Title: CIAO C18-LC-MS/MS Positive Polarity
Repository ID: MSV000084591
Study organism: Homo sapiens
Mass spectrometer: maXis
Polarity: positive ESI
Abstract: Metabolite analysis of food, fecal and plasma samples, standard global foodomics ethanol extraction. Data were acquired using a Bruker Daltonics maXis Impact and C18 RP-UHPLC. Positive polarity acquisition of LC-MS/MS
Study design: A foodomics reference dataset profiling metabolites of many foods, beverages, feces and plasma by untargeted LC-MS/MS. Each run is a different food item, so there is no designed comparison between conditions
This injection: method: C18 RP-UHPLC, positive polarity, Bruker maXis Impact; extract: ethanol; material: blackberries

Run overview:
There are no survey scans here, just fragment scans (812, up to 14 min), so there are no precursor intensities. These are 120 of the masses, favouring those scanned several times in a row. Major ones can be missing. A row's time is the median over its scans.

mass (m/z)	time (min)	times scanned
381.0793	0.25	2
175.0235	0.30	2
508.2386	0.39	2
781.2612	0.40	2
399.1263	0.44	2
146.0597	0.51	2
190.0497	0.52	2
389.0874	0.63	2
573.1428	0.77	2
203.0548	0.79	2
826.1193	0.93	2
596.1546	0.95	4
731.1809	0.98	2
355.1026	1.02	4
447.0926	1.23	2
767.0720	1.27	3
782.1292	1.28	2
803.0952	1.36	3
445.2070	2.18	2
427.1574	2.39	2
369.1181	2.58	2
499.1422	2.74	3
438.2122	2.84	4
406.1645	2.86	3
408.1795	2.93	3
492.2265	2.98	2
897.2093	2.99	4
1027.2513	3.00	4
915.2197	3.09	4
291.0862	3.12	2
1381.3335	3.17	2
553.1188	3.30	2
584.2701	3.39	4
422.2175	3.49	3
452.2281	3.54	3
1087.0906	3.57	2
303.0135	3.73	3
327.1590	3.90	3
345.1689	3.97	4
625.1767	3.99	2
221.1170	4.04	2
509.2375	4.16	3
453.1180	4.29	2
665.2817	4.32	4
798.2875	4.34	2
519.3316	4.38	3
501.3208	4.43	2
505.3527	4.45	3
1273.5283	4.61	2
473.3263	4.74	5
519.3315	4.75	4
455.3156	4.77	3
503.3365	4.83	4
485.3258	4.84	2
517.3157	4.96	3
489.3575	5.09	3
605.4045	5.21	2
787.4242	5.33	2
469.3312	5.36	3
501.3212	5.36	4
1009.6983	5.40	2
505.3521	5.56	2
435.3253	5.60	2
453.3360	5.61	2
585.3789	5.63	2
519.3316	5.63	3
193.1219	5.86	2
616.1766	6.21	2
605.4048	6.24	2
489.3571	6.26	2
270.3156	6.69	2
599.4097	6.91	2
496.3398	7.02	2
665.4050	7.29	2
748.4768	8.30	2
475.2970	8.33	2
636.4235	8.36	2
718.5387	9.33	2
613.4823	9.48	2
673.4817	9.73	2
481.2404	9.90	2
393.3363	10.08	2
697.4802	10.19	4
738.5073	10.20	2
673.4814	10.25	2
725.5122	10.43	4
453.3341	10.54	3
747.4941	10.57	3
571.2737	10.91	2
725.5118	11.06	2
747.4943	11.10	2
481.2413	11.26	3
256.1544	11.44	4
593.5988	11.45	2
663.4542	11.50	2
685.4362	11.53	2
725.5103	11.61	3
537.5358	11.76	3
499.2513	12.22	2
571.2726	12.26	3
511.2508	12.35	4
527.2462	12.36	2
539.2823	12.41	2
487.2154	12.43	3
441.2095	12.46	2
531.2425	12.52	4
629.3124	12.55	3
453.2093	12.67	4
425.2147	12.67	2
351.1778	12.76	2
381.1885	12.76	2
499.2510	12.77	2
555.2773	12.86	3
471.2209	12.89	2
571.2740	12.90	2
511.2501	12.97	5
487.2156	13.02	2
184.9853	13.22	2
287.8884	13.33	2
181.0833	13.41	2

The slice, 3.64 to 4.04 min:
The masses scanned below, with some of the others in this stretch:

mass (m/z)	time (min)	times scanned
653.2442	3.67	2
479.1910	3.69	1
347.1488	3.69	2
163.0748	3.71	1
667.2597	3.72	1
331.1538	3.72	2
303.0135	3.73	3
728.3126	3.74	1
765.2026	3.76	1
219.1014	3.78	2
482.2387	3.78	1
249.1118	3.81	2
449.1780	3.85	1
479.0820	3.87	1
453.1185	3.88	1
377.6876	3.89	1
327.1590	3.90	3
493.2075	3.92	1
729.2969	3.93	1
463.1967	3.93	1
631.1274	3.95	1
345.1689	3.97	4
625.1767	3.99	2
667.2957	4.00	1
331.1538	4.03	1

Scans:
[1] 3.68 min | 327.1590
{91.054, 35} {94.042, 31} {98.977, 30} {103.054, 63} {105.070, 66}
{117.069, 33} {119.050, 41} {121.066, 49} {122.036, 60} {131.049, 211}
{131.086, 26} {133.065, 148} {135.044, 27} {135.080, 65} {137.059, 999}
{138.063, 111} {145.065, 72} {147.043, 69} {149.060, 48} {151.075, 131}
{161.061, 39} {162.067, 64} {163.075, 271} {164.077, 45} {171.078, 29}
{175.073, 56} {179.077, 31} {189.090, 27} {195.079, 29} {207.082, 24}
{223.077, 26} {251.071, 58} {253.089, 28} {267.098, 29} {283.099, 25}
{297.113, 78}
Ion formula C20H23O4+; adduct and structure open.
Peak assignments:
163.075 C10H11O2+
151.075 C9H11O2+
149.060 C9H9O2+
147.043 C9H7O2+
145.065 C10H9O+
137.059 C8H9O2+
135.080 C9H11O+
133.065 C9H9O+
131.049 C9H7O+
105.070 C8H9+
103.054 C8H7+

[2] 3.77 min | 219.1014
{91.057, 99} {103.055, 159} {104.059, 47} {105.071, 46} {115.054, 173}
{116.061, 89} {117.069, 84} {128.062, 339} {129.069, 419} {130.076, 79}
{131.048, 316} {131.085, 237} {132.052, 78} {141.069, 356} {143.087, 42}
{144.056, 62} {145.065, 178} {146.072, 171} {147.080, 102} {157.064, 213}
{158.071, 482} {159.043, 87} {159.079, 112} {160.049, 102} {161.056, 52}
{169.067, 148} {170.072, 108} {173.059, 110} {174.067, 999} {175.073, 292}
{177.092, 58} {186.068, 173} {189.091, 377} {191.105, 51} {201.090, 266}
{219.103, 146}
Ion formula C13H15O3+; adduct and structure open.
Peak assignments:
219.103 C13H15O3+ precursor
201.090 C13H13O2+ (loss of H2O)
189.091 C12H13O2+ (loss of CH2O)
186.068 C12H10O2+•
174.067 C11H10O2+•
173.059 C11H9O2+ (loss of C2H6O)
170.072 C12H10O+•
159.043 C10H7O2+ (loss of C3H8O)
158.071 C11H10O+•
157.064 C11H9O+ (loss of C2H6O2)
147.080 C10H11O+ (loss of C3H4O2)
146.072 C10H10O+•
145.065 C10H9O+ (loss of C3H6O2)
141.069 C11H9+ (loss of C2H6O3)
131.085 C10H11+ (loss of C3H4O3)
131.048 C9H7O+ (loss of C4H8O2)
129.069 C10H9+ (loss of C3H6O3)
128.062 C10H8+•
117.069 C9H9+
115.054 C9H7+

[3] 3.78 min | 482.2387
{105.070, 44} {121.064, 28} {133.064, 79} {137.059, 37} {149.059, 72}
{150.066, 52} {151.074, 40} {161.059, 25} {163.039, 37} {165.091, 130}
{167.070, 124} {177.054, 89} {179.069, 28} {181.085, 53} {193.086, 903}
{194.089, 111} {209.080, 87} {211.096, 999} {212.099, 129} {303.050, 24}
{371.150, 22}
C24H36NO9+; most likely C24H32O9 as [M+NH4]+. No structure assigned.
Peak assignments:
211.096 C11H15O4+
209.080 C11H13O4+
193.086 C11H13O3+
181.085 C10H13O3+
177.054 C10H9O3+
167.070 C9H11O3+
165.091 C10H13O2+
151.074 C9H11O2+
149.059 C9H9O2+
133.064 C9H9O+
105.070 C8H9+

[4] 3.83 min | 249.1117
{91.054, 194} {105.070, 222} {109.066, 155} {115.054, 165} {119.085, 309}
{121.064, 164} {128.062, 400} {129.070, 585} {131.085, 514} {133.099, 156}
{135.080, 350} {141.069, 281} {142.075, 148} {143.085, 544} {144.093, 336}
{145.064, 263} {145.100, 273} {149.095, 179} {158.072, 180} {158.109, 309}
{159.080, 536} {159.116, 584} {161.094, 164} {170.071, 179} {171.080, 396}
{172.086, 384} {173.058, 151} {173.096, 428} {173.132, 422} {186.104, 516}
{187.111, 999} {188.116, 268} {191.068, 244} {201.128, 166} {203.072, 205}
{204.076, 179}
C14H17O4+; most likely C14H16O4 as [M+H]+. No structure assigned.
Peak assignments:
187.111 C13H15O+ (loss of CH2O3)
186.104 C13H14O+•
173.096 C12H13O+ (loss of C2H4O3)
173.058 C11H9O2+ (loss of C3H8O2)
171.080 C12H11O+ (loss of C2H6O3)
170.071 C12H10O+•
159.116 C12H15+ (loss of C2H2O4)
159.080 C11H11O+ (loss of C3H6O3)
158.109 C12H14+•
158.072 C11H10O+•
149.095 C10H13O+
145.100 C11H13+
145.064 C10H9O+
144.093 C11H12+•
143.085 C11H11+
141.069 C11H9+
135.080 C9H11O+
131.085 C10H11+
129.070 C10H9+
128.062 C10H8+•
121.064 C8H9O+
119.085 C9H11+
115.054 C9H7+
105.070 C8H9+
91.054 C7H7+

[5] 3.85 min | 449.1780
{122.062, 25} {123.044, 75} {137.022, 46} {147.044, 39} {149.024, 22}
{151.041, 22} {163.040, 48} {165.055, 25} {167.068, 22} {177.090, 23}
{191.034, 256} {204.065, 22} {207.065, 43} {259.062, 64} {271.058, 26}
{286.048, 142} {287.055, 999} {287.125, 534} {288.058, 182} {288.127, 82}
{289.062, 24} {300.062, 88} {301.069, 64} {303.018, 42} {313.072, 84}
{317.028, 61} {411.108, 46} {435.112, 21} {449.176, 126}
Ion formula C21H30NaO9+; adduct and structure open. This scan alone may not settle the call.

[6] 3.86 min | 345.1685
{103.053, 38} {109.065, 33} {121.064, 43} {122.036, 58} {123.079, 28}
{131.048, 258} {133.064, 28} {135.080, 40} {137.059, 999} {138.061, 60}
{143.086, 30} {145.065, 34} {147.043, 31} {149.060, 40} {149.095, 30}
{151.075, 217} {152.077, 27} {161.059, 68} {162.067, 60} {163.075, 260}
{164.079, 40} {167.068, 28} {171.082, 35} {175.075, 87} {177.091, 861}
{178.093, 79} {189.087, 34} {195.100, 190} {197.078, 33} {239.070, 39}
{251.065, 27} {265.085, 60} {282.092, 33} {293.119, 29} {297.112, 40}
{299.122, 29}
C20H25O5+; most likely C20H24O5 as [M+H]+. No structure assigned.
Peak assignments:
265.085 C17H13O3+
195.100 C11H15O3+
177.091 C11H13O2+
175.075 C11H11O2+
163.075 C10H11O2+
161.059 C10H9O2+
151.075 C9H11O2+
149.060 C9H9O2+
137.059 C8H9O2+
135.080 C9H11O+
131.048 C9H7O+
121.064 C8H9O+

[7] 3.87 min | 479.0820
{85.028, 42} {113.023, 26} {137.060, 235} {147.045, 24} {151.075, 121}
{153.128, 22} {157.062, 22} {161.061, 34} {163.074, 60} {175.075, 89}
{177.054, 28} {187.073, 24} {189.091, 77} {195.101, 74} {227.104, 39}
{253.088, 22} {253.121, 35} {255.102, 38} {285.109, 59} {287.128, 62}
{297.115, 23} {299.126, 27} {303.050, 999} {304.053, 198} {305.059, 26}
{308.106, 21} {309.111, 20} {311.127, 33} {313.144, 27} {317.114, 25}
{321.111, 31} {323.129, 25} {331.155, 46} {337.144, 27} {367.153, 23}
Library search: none. Formula: undetermined. Mass differences fit C6H8O6 to 303.050. Small ions: 137.060 C8H9O2+.

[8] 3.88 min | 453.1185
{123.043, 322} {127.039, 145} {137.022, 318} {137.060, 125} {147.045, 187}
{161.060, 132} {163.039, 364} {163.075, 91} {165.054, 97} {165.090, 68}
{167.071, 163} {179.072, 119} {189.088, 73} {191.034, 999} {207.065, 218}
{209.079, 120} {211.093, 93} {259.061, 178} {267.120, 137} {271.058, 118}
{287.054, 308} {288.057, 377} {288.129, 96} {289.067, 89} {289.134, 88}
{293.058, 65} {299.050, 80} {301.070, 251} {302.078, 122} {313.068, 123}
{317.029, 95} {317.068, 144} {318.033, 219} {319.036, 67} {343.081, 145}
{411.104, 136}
C24H21O9+; most likely C24H20O9 as [M+H]+. No structure assigned. Likely class: Flavonoids.
Ranked candidates for C24H20O9 [M+H]+:
Cinchonain-Ib, O=C1CC(c2ccc(O)c(O)c2)c2c(cc(O)c3c2OC(c2ccc(O)c(O)c2)C(O)C3)O1 (0.46)
O=C1CC(c2ccc(O)c(O)c2)c2c(cc(O)c3c2OC(c2cc(O)cc(O)c2)C(O)C3)O1 (0.07)
O=C1CC(c2ccc(O)c(O)c2)c2c(cc3c(c2O)CC(O)C(c2ccc(O)c(O)c2)O3)O1 (0.04)
O=C1CC(c2ccc(O)c(O)c2)c2cc(O)c3c(c2O1)CC(O)C(c1ccc(O)c(O)c1)O3 (0.03)
other (0.40)
Peak assignments:
343.081 C18H15O7+
317.029 C15H9O8+
302.078 C16H14O6+•
301.070 C16H13O6+
287.054 C15H11O6+
209.079 C11H13O4+
207.065 C11H11O4+
191.034 C10H7O4+
165.054 C9H9O3+
163.075 C10H11O2+
163.039 C9H7O3+
161.060 C10H9O2+
147.045 C9H7O2+
137.060 C8H9O2+
137.022 C7H5O3+
127.039 C6H7O3+

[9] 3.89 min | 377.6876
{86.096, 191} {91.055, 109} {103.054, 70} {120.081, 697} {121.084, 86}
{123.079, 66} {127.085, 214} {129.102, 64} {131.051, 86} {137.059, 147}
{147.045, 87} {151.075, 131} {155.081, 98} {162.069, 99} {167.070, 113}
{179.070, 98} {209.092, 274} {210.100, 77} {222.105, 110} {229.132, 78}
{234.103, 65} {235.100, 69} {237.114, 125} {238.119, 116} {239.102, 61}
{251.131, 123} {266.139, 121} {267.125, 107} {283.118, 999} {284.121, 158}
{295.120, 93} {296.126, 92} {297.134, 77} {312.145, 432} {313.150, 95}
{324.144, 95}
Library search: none. Formula: undetermined. Small ions: 129.102 C6H13N2O+, 120.081 C8H10N+, 103.054 C8H7+, 91.055 C7H7+, 86.096 C5H12N+. Possible markers: 120.081 (phenylalanine immonium), 86.096 (leucine or isoleucine immonium).

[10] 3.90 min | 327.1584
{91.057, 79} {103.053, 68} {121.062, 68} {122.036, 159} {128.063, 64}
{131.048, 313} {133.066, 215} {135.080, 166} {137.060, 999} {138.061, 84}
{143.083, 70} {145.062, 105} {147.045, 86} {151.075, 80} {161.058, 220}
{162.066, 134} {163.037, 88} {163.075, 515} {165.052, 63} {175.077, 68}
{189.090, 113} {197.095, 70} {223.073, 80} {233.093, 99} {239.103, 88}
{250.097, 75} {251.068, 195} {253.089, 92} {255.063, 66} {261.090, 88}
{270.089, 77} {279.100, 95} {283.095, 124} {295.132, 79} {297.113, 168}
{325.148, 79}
Elutes with scan 6, and together they fit one molecule, C20H24O5, as [M+H]+ there and [M+H-H2O]+ here. The ion is then C20H23O4+.
Ranked candidates for C20H26O6 [M+H-2H2O]+:
Secoisolariciresinol, COc1cc(CC(CO)C(CO)Cc2ccc(O)c(OC)c2)ccc1O (0.26)
other (0.74)
Peak assignments:
295.132 C19H19O3+ (loss of CH4O)
283.095 C17H15O4+ (loss of C3H8)
279.100 C18H15O3+
261.090 C18H13O2+
189.090 C12H13O2+
163.075 C10H11O2+
161.058 C10H9O2+
151.075 C9H11O2+
147.045 C9H7O2+
137.060 C8H9O2+
135.080 C9H11O+
131.048 C9H7O+
122.036 C7H6O2+•

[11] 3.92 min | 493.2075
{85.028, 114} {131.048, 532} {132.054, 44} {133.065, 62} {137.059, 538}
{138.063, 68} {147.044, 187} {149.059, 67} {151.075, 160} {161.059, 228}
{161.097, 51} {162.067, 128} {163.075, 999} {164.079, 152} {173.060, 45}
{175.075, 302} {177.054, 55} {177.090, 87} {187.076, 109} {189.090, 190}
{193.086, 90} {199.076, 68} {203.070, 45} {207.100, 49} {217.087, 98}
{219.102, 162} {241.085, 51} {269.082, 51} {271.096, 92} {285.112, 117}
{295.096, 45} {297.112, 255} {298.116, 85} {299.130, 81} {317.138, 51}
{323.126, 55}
C25H33O10+; most likely C25H32O10 as [M+H]+. No structure assigned.
Peak assignments:
317.138 C18H21O5+
297.112 C18H17O4+
285.112 C17H17O4+
271.096 C16H15O4+
241.085 C15H13O3+
219.102 C13H15O3+
203.070 C12H11O3+
193.086 C11H13O3+
189.090 C12H13O2+
187.076 C12H11O2+
177.090 C11H13O2+
177.054 C10H9O3+
175.075 C11H11O2+
173.060 C11H9O2+
163.075 C10H11O2+
162.067 C10H10O2+•
161.097 C11H13O+
161.059 C10H9O2+
151.075 C9H11O2+
149.059 C9H9O2+
147.044 C9H7O2+
137.059 C8H9O2+
133.065 C9H9O+
131.048 C9H7O+
85.028 C4H5O2+

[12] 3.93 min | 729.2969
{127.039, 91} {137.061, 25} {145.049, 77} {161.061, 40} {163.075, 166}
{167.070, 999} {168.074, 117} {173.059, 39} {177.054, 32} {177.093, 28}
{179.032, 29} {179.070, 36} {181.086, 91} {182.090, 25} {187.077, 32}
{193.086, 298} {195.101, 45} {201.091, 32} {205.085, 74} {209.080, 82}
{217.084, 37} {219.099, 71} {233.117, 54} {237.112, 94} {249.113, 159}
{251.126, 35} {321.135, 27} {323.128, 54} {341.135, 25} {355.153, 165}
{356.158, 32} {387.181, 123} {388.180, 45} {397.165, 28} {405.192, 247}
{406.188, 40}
Ion formula probably C34H49O17+. Likely class: Lignan glycosides.
Peak assignments:
387.181 C22H27O6+
355.153 C21H23O5+
323.128 C20H19O4+
237.112 C13H17O4+
233.117 C14H17O3+
209.080 C11H13O4+
205.085 C12H13O3+
195.101 C11H15O3+
193.086 C11H13O3+
181.086 C10H13O3+
167.070 C9H11O3+
163.075 C10H11O2+
145.049 C6H9O4+
127.039 C6H7O3+

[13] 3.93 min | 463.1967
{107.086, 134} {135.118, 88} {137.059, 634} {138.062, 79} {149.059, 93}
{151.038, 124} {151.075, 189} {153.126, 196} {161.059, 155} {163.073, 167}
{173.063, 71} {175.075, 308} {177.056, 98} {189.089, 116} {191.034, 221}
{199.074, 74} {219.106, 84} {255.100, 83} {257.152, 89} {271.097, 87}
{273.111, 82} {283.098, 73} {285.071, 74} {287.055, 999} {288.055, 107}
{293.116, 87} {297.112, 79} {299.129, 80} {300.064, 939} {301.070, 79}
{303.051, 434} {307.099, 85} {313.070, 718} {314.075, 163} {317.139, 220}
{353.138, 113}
Ion formula probably C24H31O9+.
Peak assignments:
353.138 C21H21O5+
317.139 C18H21O5+
297.112 C18H17O4+
287.055 C15H11O6+
273.111 C16H17O4+
271.097 C16H15O4+
199.074 C13H11O2+
191.034 C10H7O4+
175.075 C11H11O2+
161.059 C10H9O2+
153.126 C10H17O+
151.075 C9H11O2+
149.059 C9H9O2+
137.059 C8H9O2+
107.086 C8H11+

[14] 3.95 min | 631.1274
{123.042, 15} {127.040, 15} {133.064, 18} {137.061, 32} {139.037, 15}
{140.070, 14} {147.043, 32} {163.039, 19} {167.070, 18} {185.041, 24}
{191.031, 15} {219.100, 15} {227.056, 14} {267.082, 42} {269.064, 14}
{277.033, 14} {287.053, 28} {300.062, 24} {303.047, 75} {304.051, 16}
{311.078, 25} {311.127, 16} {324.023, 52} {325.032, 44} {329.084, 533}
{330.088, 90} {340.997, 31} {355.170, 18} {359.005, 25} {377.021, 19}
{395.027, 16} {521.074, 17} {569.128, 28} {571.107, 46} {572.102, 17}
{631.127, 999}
C27H28NaO16+; most likely C27H28O16 as [M+Na]+. No structure assigned.
Peak assignments:
631.127 C27H28NaO16+ precursor
340.997 C9H9O14+
329.084 C12H18NaO9+
325.032 C15H10NaO7+
303.047 C13H12NaO7+
287.053 C13H12NaO6+
185.041 C6H10NaO5+
147.043 C9H7O2+

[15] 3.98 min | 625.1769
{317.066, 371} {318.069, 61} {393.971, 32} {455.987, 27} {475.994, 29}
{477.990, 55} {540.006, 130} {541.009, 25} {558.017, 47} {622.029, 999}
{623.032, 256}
Ion formula C28H33O16+; adduct and structure open. Some main peaks are unassigned, so the spectrum may be mixed.

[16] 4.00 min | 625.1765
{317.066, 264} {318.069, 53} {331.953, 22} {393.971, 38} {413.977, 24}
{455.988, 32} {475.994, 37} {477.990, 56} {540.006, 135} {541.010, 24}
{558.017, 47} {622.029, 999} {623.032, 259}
Ion formula C28H33O16+; adduct and structure open. Some main peaks are unassigned, so the spectrum may be mixed.

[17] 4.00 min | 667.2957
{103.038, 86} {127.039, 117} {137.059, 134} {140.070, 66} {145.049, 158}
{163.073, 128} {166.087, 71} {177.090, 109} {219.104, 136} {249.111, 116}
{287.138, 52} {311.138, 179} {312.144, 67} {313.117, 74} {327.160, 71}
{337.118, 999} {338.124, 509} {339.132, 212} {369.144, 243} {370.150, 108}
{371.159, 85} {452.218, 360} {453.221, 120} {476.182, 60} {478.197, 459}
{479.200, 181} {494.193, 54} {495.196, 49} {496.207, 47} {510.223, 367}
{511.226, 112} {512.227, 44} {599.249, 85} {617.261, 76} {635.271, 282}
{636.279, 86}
C34H43N4O10+; most likely C34H42N4O10 as [M+H]+. No structure assigned. Likely class: Tetrapyrroles and derivatives.
Ranked candidates for C34H42N4O10 [M+H]+:
COC(=O)C1C(=O)c2c([nH]c(CC3NC(=O)C(C)=C3CCO)c2C)C1c1[nH]c(CC2NC(=O)C(C(O)CO)=C2C)c(C)c1CCC(=O)O (in silico) (0.16)
other (0.84)
Peak assignments:
635.271 C33H39N4O9+ (loss of CH4O)
617.261 C33H37N4O8+
599.249 C33H35N4O7+
510.223 C27H32N3O7+
496.207 C26H30N3O7+
495.196 C23H31N2O10+
478.197 C26H28N3O6+
452.218 C25H30N3O5+
371.159 C20H23N2O5+
369.144 C20H21N2O5+
339.132 C16H21NO7+•
338.124 C19H18N2O4+•
337.118 C19H17N2O4+
313.117 C17H17N2O4+
311.138 C18H19N2O3+
287.138 C16H19N2O3+
249.111 C14H17O4+
219.104 C16H13N+•
177.090 C11H13O2+
163.073 C8H9N3O+•
145.049 C6H9O4+
140.070 C7H10NO2+
137.059 C8H9O2+
127.039 C6H7O3+
103.038 C4H7O3+

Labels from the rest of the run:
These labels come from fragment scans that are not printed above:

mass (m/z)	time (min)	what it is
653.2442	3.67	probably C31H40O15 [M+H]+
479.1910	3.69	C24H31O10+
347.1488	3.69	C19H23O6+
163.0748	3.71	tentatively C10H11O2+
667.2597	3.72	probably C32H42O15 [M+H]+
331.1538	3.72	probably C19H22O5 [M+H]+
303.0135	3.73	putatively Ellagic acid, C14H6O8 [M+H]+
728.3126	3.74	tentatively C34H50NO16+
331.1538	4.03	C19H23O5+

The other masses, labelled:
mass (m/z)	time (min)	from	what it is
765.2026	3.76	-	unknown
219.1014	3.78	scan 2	C13H15O3+
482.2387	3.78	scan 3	probably C24H32O9 [M+NH4]+
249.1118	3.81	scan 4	probably C14H16O4 [M+H]+
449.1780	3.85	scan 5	probably C21H30NaO9+
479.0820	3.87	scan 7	unknown
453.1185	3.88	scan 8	probably C24H20O9 [M+H]+
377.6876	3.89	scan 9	unknown
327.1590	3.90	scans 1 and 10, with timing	probably [M+H-H2O]+ of the molecule that gives 345.1689 (C20H24O5)
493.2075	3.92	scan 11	probably C25H32O10 [M+H]+
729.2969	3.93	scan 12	tentatively C34H49O17+
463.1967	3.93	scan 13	tentatively C24H31O9+
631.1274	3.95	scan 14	probably C27H28O16 [M+Na]+
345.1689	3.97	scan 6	probably C20H24O5 [M+H]+
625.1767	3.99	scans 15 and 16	probably C28H33O16+ (the spectrum may be mixed)
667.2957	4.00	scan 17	probably C34H42N4O10 [M+H]+

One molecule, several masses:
- At 3.97 min, 2 masses probably come from one molecule, C20H24O5: 345.1689 [M+H]+ and 327.1590 [M+H-H2O]+.